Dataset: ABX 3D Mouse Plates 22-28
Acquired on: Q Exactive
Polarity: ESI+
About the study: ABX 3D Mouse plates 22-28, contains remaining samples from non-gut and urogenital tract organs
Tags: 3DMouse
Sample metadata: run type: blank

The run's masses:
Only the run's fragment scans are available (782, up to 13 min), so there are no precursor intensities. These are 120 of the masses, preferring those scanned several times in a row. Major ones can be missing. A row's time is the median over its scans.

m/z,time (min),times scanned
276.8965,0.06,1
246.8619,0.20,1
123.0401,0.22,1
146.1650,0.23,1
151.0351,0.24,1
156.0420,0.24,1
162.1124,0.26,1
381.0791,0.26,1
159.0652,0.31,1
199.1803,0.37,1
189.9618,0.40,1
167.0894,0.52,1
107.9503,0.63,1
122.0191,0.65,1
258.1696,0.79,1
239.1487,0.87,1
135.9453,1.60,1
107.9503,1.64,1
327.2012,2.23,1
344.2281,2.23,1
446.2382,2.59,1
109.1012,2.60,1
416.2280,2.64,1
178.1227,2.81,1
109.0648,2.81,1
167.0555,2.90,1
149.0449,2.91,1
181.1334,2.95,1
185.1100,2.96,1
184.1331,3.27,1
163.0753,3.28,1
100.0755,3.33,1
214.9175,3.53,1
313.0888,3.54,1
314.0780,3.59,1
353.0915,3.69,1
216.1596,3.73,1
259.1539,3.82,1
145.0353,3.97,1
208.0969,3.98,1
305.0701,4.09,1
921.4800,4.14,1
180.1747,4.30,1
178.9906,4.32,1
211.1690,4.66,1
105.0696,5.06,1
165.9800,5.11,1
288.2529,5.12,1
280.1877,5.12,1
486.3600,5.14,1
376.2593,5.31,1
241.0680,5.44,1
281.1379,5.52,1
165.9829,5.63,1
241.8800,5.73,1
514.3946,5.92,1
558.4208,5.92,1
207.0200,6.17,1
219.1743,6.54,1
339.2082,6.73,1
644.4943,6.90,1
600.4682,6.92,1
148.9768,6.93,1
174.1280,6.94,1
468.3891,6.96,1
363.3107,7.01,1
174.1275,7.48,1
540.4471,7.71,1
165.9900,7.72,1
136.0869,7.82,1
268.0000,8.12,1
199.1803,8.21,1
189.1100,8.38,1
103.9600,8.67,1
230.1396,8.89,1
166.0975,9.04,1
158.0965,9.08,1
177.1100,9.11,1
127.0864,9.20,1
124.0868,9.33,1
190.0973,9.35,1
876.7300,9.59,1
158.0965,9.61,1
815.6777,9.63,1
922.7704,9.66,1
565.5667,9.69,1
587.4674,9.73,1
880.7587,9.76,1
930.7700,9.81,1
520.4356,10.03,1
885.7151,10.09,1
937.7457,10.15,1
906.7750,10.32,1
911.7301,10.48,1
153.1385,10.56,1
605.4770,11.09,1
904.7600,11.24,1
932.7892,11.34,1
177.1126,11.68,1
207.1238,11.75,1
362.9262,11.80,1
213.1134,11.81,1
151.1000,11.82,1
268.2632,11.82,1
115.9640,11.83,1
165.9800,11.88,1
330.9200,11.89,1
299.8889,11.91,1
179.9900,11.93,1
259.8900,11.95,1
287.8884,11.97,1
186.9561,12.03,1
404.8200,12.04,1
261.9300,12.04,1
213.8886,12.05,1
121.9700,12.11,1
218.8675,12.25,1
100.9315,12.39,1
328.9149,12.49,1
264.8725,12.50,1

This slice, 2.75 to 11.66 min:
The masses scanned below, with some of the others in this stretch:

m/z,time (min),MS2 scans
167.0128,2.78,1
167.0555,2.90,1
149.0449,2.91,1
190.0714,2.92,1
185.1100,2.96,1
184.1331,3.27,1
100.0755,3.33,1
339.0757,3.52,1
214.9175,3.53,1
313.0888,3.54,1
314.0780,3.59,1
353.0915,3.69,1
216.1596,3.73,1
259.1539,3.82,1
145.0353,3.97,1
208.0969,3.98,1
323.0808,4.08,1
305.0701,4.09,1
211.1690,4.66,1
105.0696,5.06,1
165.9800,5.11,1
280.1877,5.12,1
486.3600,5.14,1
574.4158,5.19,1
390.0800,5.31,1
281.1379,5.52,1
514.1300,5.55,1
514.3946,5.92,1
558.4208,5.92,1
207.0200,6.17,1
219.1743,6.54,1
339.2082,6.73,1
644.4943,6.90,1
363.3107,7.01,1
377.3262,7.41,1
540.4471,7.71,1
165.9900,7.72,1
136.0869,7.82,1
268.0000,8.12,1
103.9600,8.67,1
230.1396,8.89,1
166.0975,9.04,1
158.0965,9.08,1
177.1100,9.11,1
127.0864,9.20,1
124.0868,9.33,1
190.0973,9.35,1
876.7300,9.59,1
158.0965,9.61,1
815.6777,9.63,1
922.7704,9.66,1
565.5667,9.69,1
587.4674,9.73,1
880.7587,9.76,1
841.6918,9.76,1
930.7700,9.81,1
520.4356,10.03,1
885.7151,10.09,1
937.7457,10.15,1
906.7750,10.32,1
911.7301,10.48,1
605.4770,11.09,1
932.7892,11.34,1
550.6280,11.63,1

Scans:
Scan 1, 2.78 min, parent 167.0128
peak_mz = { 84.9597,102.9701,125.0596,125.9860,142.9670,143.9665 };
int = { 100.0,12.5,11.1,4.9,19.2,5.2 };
Likely inorganic or metal-containing ion. Confidence 0.80.

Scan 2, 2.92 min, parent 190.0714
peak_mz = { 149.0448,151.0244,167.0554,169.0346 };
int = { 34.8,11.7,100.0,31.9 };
Likely siloxane background ion. Confidence 0.95.

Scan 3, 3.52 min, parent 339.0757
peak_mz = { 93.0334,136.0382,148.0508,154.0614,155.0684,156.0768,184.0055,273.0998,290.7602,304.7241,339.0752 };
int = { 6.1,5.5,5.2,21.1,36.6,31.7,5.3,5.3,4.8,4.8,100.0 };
Ion C13H15N4O5S+, likely [M+H]+ of C13H14N4O5S; structure open. Confidence 0.97. Class: Benzene and substituted derivatives.
Candidates for C13H14N4O5S [M+H]+, with the chance of each:
  COc1cc(NS(=O)(=O)c2ccc(NC=O)cc2)nc(OC)n1 (49%)
  COc1cc(OC)nc(NS(=O)(=O)c2ccc(NC=O)cc2)n1 (in silico) (6%)
  something else (45%)
Peak formulas, by exact mass:
  93.0334 C6H5O+
  136.0382 C5H4N4O+•
  148.0508 C7H6N3O+
  154.0614 C6H8N3O2+
  155.0684 C6H9N3O2+•
  156.0768 C6H10N3O2+
  184.0055 C7H6NO3S+
  339.0752 C13H15N4O5S+ precursor

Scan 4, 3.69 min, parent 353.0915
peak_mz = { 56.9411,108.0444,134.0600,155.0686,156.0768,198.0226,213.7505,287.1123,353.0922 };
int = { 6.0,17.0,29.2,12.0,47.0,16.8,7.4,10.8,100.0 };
Ion C14H17N4O5S+, likely [M+H]+ of C14H16N4O5S; structure open. Confidence 0.98. Class: Benzene and substituted derivatives.
Candidates for C14H16N4O5S [M+H]+, with the chance of each:
  COc1cc(NS(=O)(=O)c2ccc(NC(C)=O)cc2)nc(OC)n1 (47%)
  N4-Acetylsulfadimethoxine, COc1cc(OC)nc(NS(=O)(=O)c2ccc(NC(C)=O)cc2)n1 (13%)
  N4-Acetylsulfadoxine, COc1ncnc(NS(=O)(=O)c2ccc(NC(C)=O)cc2)c1OC (4%)
  something else (36%)
Peak formulas, by exact mass:
  108.0444 C6H6NO+
  134.0600 C8H8NO+
  155.0686 C6H9N3O2+•
  156.0768 C6H10N3O2+
  198.0226 C8H8NO3S+
  353.0922 C14H17N4O5S+ precursor

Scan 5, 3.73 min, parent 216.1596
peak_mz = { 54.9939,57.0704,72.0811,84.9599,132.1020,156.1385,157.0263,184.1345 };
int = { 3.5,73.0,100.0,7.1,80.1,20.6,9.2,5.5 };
Ion C11H22NO3+, likely [M+H]+ of C11H21NO3; structure open. Confidence 0.91. Class: Carboxylic acids and derivatives.
Peak formulas, by exact mass:
  57.0704 C4H9+
  72.0811 C4H10N+
  132.1020 C6H14NO2+ (C5H8O lost)
  156.1385 C9H18NO+ (C2H4O2 lost)

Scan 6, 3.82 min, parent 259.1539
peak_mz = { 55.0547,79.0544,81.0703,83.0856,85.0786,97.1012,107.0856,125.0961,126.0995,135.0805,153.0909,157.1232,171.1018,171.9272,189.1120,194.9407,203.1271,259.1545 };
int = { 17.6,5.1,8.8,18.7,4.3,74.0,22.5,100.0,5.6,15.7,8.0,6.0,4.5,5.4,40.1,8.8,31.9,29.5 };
Ion C13H23O5+, likely [M+H]+ of C13H22O5; structure open. Confidence 0.86.
Candidates for C13H22O5 [M+H]+, with the chance of each:
  COC(=O)CCCCCCCC(=O)OCC1CO1 (in silico) (5%)
  9-[(3-methyloxiran-2-yl)methoxy]-9-oxononanoic acid, CC1OC1COC(=O)CCCCCCCC(=O)O (4%)
  10-(oxiran-2-ylmethoxy)-10-oxodecanoic acid, O=C(O)CCCCCCCCC(=O)OCC1CO1 (3%)
  something else (88%)
Peak formulas, by exact mass:
  55.0547 C4H7+
  79.0544 C6H7+
  81.0703 C6H9+
  83.0856 C6H11+
  97.1012 C7H13+
  107.0856 C8H11+
  125.0961 C8H13O+
  135.0805 C9H11O+
  153.0909 C9H13O2+
  157.1232 C9H17O2+
  171.1018 C9H15O3+ (C4H8O2 lost)
  189.1120 C9H17O4+ (C4H6O lost)
  203.1271 C10H19O4+ (C3H4O lost)
  259.1545 C13H23O5+ precursor

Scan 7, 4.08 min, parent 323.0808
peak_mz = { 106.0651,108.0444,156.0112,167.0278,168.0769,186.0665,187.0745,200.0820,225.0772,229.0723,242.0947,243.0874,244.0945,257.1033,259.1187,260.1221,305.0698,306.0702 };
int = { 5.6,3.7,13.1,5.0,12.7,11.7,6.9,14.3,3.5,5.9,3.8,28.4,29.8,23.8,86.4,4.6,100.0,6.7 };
Ion C13H15N4O4S+, likely [M+H]+ of C13H14N4O4S; structure open. Confidence 0.98.
Peak formulas, by exact mass:
  106.0651 C7H8N+
  156.0112 C6H6NO2S+
  167.0278 C7H7N2OS+
  168.0769 C7H10N3O2+
  186.0665 C10H8N3O+
  200.0820 C11H10N3O+
  229.0723 C11H9N4O2+ (C2H6O2S lost)
  243.0874 C12H11N4O2+ (CH4O2S lost)
  244.0945 C12H12N4O2+•
  257.1033 C13H13N4O2+ (H2O2S lost)
  259.1187 C13H15N4O2+ (O2S lost)
  305.0698 C13H13N4O3S+ (H2O lost)

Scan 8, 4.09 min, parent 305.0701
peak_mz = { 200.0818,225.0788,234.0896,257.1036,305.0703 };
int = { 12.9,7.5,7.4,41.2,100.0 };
Elutes with scan 7, and the two masses fit one molecule, C13H14N4O4S, as [M+H]+ there and [M+H-H2O]+ here. The ion is then C13H13N4O3S+.
Peak formulas, by exact mass:
  200.0818 C11H10N3O+
  257.1036 C13H13N4O2+ (OS lost)
  305.0703 C13H13N4O3S+ precursor

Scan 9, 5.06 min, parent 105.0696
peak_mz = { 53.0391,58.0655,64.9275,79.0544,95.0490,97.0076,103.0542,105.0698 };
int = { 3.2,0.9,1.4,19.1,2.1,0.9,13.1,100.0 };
The ion is C8H9+. Confidence 1.00.
Peak formulas, by exact mass:
  53.0391 C4H5+ (C4H4 lost)
  79.0544 C6H7+ (C2H2 lost)
  105.0698 C8H9+ precursor

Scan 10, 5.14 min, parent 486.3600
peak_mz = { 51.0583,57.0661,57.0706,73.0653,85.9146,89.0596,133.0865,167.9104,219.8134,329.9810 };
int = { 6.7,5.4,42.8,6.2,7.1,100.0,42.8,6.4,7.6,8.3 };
Fragments with one fitting formula: 133.0865 C6H13O3+, 89.0596 C4H9O2+, 73.0653 C4H9O+. Often a marker: 133.0865 (polyethylene glycol unit), 89.0596 (polyethylene glycol unit); isomers are possible. No confident formula. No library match.

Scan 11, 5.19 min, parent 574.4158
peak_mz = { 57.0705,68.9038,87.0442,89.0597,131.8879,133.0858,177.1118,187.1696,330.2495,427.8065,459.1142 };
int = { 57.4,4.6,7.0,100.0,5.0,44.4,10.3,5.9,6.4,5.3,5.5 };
Tentatively CCCCCCCOCCOCCOCCOCCOCCOCCOCCOCCOCCOCCO (C27H56O11, [M+NH4]+). Confidence 0.63. Class: Organooxygen compounds.
Candidates for C27H56O11 [M+NH4]+, with the chance of each:
  CCCCCCCOCCOCCOCCOCCOCCOCCOCCOCCOCCOCCO (63%)
  something else (37%)
Peak formulas, by exact mass:
  57.0705 C4H9+
  87.0442 C4H7O2+
  89.0597 C4H9O2+
  133.0858 C6H13O3+
  177.1118 C8H17O4+
  187.1696 C11H23O2+

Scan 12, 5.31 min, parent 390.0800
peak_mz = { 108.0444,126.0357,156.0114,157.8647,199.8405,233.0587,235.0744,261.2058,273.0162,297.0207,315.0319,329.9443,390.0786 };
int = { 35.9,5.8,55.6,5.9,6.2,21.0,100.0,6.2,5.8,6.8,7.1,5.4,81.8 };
Tentative composition C17H17ClN5O2S+. Confidence 0.62.
Peak formulas, by exact mass:
  108.0444 C6H6NO+
  297.0207 C11H10ClN4O2S+ (C6H7N lost)
  390.0786 C17H17ClN5O2S+ precursor

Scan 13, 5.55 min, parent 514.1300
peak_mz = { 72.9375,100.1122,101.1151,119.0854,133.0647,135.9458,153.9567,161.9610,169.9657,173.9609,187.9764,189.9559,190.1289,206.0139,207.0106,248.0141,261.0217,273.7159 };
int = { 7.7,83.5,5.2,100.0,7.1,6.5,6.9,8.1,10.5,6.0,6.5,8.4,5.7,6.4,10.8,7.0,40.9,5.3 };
Fragments with one fitting formula: 119.0854 C9H11+, 100.1122 C6H14N+. No confident formula. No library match.

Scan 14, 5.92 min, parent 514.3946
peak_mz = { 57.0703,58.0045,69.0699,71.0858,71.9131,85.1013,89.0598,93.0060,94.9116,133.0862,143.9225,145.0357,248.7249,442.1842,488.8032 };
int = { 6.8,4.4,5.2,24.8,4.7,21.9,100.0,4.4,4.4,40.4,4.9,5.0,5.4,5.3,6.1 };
Ion C25H56NO9+, likely [M+NH4]+ of C25H52O9; structure open. Confidence 0.93. Class: Organooxygen compounds.
Candidates for C25H52O9 [M+NH4]+, with the chance of each:
  CCCCCCCCCOCCOCCOCCOCCOCCOCCOCCOCCO (46%)
  CC(C)CCCCCCOCCOCCOCCOCCOCCOCCOCCOCCO (in silico) (3%)
  something else (51%)
Peak formulas, by exact mass:
  57.0703 C4H9+
  69.0699 C5H9+
  71.0858 C5H11+
  85.1013 C6H13+
  89.0598 C4H9O2+
  133.0862 C6H13O3+

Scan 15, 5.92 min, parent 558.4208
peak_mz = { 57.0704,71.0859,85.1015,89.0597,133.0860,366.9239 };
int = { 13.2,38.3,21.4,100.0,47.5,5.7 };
Tentatively CCCCCCCCCOCCOCCOCCOCCOCCOCCOCCOCCOCCO (C27H56O10, [M+NH4]+). Confidence 0.54. Class: Organooxygen compounds.
Candidates for C27H56O10 [M+NH4]+, with the chance of each:
  CCCCCCCCCOCCOCCOCCOCCOCCOCCOCCOCCOCCO (54%)
  something else (46%)
Peak formulas, by exact mass:
  57.0704 C4H9+
  71.0859 C5H11+
  85.1015 C6H13+
  89.0597 C4H9O2+
  133.0860 C6H13O3+

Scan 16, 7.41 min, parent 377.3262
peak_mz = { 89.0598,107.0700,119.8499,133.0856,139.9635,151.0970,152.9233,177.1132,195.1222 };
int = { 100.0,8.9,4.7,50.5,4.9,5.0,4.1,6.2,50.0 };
Ion C21H45O5+, likely [M+H]+ of C21H44O5; structure open. Confidence 0.97. Class: Organooxygen compounds.
Candidates for C21H44O5 [M+H]+, with the chance of each:
  2-[2-[2-(2-tridecoxyethoxy)ethoxy]ethoxy]ethanol, CCCCCCCCCCCCCOCCOCCOCCOCCO (46%)
  2-[2-[2-[2-(11-methyldodecoxy)ethoxy]ethoxy]ethoxy]ethanol, CC(C)CCCCCCCCCCOCCOCCOCCOCCO (3%)
  something else (51%)
Peak formulas, by exact mass:
  107.0700 C4H11O3+
  151.0970 C6H15O4+
  195.1222 C8H19O5+

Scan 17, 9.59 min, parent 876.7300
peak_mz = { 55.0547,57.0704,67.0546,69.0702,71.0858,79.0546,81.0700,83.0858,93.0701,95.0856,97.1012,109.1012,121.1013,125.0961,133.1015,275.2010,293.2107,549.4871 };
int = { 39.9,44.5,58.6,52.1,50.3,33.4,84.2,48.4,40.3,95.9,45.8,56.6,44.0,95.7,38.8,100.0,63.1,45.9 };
Fragments with one fitting formula: 133.1015 C10H13+, 125.0961 C8H13O+, 121.1013 C9H13+, 109.1012 C8H13+, 97.1012 C7H13+, 95.0856 C7H11+, 93.0701 C7H9+, 83.0858 C6H11+, 81.0700 C6H9+, 79.0546 C6H7+, 71.0858 C5H11+, 69.0702 C5H9+, 67.0546 C5H7+, 57.0704 C4H9+, 55.0547 C4H7+. No confident formula. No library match.

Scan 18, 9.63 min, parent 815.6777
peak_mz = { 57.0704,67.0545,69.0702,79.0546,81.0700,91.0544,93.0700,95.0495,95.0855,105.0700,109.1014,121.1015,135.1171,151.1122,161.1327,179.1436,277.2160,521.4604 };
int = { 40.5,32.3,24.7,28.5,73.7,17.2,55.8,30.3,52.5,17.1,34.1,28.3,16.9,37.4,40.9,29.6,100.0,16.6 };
Fragments with one fitting formula: 161.1327 C12H17+, 151.1122 C10H15O+, 135.1171 C10H15+, 121.1015 C9H13+, 109.1014 C8H13+, 105.0700 C8H9+, 95.0855 C7H11+, 95.0495 C6H7O+, 93.0700 C7H9+, 91.0544 C7H7+, 81.0700 C6H9+, 79.0546 C6H7+, 69.0702 C5H9+, 67.0545 C5H7+, 57.0704 C4H9+. Often a marker: 91.0544 (benzyl or tropylium); isomers are possible. No confident formula. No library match.

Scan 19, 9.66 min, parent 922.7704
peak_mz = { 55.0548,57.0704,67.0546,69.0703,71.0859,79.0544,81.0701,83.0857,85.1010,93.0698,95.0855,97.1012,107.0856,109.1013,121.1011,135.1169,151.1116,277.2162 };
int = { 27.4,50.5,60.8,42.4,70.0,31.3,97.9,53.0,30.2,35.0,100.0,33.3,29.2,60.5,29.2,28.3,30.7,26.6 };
Tentative composition C55H104NO9+. Another ion of the same compound would help confirm this. Confidence 0.81.
Peak formulas, by exact mass:
  55.0548 C4H7+
  57.0704 C4H9+
  67.0546 C5H7+
  69.0703 C5H9+
  71.0859 C5H11+
  79.0544 C6H7+
  81.0701 C6H9+
  83.0857 C6H11+
  85.1010 C6H13+
  93.0698 C7H9+
  95.0855 C7H11+
  97.1012 C7H13+
  107.0856 C8H11+
  109.1013 C8H13+
  121.1011 C9H13+
  135.1169 C10H15+
  151.1116 C10H15O+
  277.2162 C18H29O2+

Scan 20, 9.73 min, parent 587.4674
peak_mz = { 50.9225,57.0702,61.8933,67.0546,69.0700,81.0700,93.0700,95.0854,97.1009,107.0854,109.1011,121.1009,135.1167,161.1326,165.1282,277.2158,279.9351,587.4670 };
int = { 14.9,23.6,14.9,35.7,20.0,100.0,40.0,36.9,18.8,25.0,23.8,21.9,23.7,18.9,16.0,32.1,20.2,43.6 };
Tentative composition C37H63O5+. Confidence 0.76.
Peak formulas, by exact mass:
  57.0702 C4H9+
  67.0546 C5H7+
  69.0700 C5H9+
  81.0700 C6H9+
  93.0700 C7H9+
  95.0854 C7H11+
  97.1009 C7H13+
  107.0854 C8H11+
  109.1011 C8H13+
  121.1009 C9H13+
  135.1167 C10H15+
  161.1326 C12H17+
  165.1282 C11H17O+
  277.2158 C18H29O2+
  587.4670 C37H63O5+ precursor

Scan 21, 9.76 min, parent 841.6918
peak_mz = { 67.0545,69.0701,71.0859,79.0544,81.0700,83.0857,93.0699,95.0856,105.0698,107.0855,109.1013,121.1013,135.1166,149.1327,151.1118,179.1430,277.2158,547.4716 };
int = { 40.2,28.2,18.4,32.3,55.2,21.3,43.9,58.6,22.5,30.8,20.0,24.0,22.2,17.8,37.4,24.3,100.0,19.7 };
Fragments with one fitting formula: 151.1118 C10H15O+, 149.1327 C11H17+, 135.1166 C10H15+, 121.1013 C9H13+, 109.1013 C8H13+, 107.0855 C8H11+, 105.0698 C8H9+, 95.0856 C7H11+, 93.0699 C7H9+, 83.0857 C6H11+, 81.0700 C6H9+, 79.0544 C6H7+, 71.0859 C5H11+, 69.0701 C5H9+, 67.0545 C5H7+. No confident formula. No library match.

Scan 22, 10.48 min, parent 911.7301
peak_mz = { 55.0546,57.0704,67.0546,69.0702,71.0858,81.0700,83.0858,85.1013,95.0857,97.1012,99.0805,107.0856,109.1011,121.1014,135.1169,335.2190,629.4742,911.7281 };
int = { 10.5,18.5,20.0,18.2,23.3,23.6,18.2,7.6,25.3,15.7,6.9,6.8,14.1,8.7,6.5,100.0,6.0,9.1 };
The ion is C55H100NaO8+. Another ion of the same compound would help confirm this. Confidence 0.91.
Peak formulas, by exact mass:
  55.0546 C4H7+
  57.0704 C4H9+
  67.0546 C5H7+
  69.0702 C5H9+
  71.0858 C5H11+
  81.0700 C6H9+
  83.0858 C6H11+
  85.1013 C6H13+
  95.0857 C7H11+
  97.1012 C7H13+
  99.0805 C6H11O+
  107.0856 C8H11+
  109.1011 C8H13+
  121.1014 C9H13+
  135.1169 C10H15+
  335.2190 C18H32NaO4+
  629.4742 C37H66NaO6+
  911.7281 C55H100NaO8+ precursor

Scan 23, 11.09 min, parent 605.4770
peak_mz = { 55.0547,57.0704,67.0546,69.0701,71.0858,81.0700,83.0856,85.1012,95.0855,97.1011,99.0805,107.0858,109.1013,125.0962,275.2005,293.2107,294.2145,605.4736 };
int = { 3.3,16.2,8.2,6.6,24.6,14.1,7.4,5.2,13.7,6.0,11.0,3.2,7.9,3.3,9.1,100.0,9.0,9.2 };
Tentative composition C37H65O6+. Confidence 0.85.
Peak formulas, by exact mass:
  57.0704 C4H9+
  67.0546 C5H7+
  69.0701 C5H9+
  71.0858 C5H11+
  81.0700 C6H9+
  83.0856 C6H11+
  85.1012 C6H13+
  95.0855 C7H11+
  97.1011 C7H13+
  99.0805 C6H11O+
  109.1013 C8H13+
  275.2005 C18H27O2+
  293.2107 C18H29O3+
  605.4736 C37H65O6+ precursor

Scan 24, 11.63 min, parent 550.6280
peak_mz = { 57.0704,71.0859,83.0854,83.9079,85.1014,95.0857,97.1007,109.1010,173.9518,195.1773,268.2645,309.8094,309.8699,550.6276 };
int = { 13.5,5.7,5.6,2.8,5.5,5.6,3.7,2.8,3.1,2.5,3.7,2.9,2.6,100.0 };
The ion is C38H80N+. Confidence 0.99. Class: Organonitrogen compounds.
Peak formulas, by exact mass:
  57.0704 C4H9+
  71.0859 C5H11+
  83.0854 C6H11+
  85.1014 C6H13+
  97.1007 C7H13+
  550.6276 C38H80N+ precursor

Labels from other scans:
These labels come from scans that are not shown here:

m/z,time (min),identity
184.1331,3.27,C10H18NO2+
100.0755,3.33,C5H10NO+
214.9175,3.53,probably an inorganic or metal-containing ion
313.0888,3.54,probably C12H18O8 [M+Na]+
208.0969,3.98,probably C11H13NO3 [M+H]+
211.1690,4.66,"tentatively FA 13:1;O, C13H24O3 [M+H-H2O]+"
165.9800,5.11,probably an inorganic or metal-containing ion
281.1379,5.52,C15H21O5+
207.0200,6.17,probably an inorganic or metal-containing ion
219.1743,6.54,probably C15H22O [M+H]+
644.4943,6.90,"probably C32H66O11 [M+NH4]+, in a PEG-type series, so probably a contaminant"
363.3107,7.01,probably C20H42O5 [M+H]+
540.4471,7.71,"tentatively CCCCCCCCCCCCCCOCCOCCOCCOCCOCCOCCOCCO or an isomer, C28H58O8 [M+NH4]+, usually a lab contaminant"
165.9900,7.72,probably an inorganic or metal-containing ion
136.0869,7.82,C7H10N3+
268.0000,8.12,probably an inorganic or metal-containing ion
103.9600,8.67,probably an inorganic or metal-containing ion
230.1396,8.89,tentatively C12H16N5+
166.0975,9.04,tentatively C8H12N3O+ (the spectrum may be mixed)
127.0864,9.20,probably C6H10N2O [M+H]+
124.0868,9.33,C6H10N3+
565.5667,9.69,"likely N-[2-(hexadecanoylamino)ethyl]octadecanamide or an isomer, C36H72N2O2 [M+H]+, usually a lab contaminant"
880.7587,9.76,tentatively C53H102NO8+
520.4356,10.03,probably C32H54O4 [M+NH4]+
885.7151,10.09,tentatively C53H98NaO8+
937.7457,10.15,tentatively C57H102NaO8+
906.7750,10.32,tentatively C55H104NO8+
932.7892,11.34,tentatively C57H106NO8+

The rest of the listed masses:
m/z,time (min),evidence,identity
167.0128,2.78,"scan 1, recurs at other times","probably an inorganic or metal-containing ion (perhaps background, or a peak's tail)"
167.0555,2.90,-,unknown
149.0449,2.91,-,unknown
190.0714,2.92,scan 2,probably a siloxane background ion
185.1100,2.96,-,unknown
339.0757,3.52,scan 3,probably C13H14N4O5S [M+H]+
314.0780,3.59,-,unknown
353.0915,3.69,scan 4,probably C14H16N4O5S [M+H]+
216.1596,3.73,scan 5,probably C11H21NO3 [M+H]+
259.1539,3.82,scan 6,probably C13H22O5 [M+H]+
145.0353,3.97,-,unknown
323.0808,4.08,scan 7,probably C13H14N4O4S [M+H]+
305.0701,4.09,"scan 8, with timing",probably [M+H-H2O]+ of the molecule that gives 323.0808 (C13H14N4O4S)
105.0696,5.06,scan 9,C8H9+
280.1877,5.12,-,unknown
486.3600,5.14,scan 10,unknown
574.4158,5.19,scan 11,"tentatively CCCCCCCOCCOCCOCCOCCOCCOCCOCCOCCOCCOCCO, C27H56O11 [M+NH4]+, usually a lab contaminant"
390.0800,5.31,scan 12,tentatively C17H17ClN5O2S+
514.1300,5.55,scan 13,unknown
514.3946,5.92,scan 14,probably C25H52O9 [M+NH4]+
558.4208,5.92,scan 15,"tentatively CCCCCCCCCOCCOCCOCCOCCOCCOCCOCCOCCOCCO, C27H56O10 [M+NH4]+, usually a lab contaminant"
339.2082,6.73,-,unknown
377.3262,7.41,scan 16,probably C21H44O5 [M+H]+
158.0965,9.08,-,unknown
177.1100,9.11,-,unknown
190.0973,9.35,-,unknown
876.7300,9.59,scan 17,unknown
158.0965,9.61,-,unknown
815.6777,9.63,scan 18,unknown
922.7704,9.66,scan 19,tentatively C55H104NO9+
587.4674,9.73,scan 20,tentatively C37H63O5+
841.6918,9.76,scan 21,unknown
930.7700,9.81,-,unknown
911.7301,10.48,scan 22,probably C55H100NaO8+
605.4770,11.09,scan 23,tentatively C37H65O6+
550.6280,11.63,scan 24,C38H80N+

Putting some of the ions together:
- At 4.08 min, 2 masses probably come from one molecule, C13H14N4O4S: 323.0808 [M+H]+ and 305.0701 [M+H-H2O]+.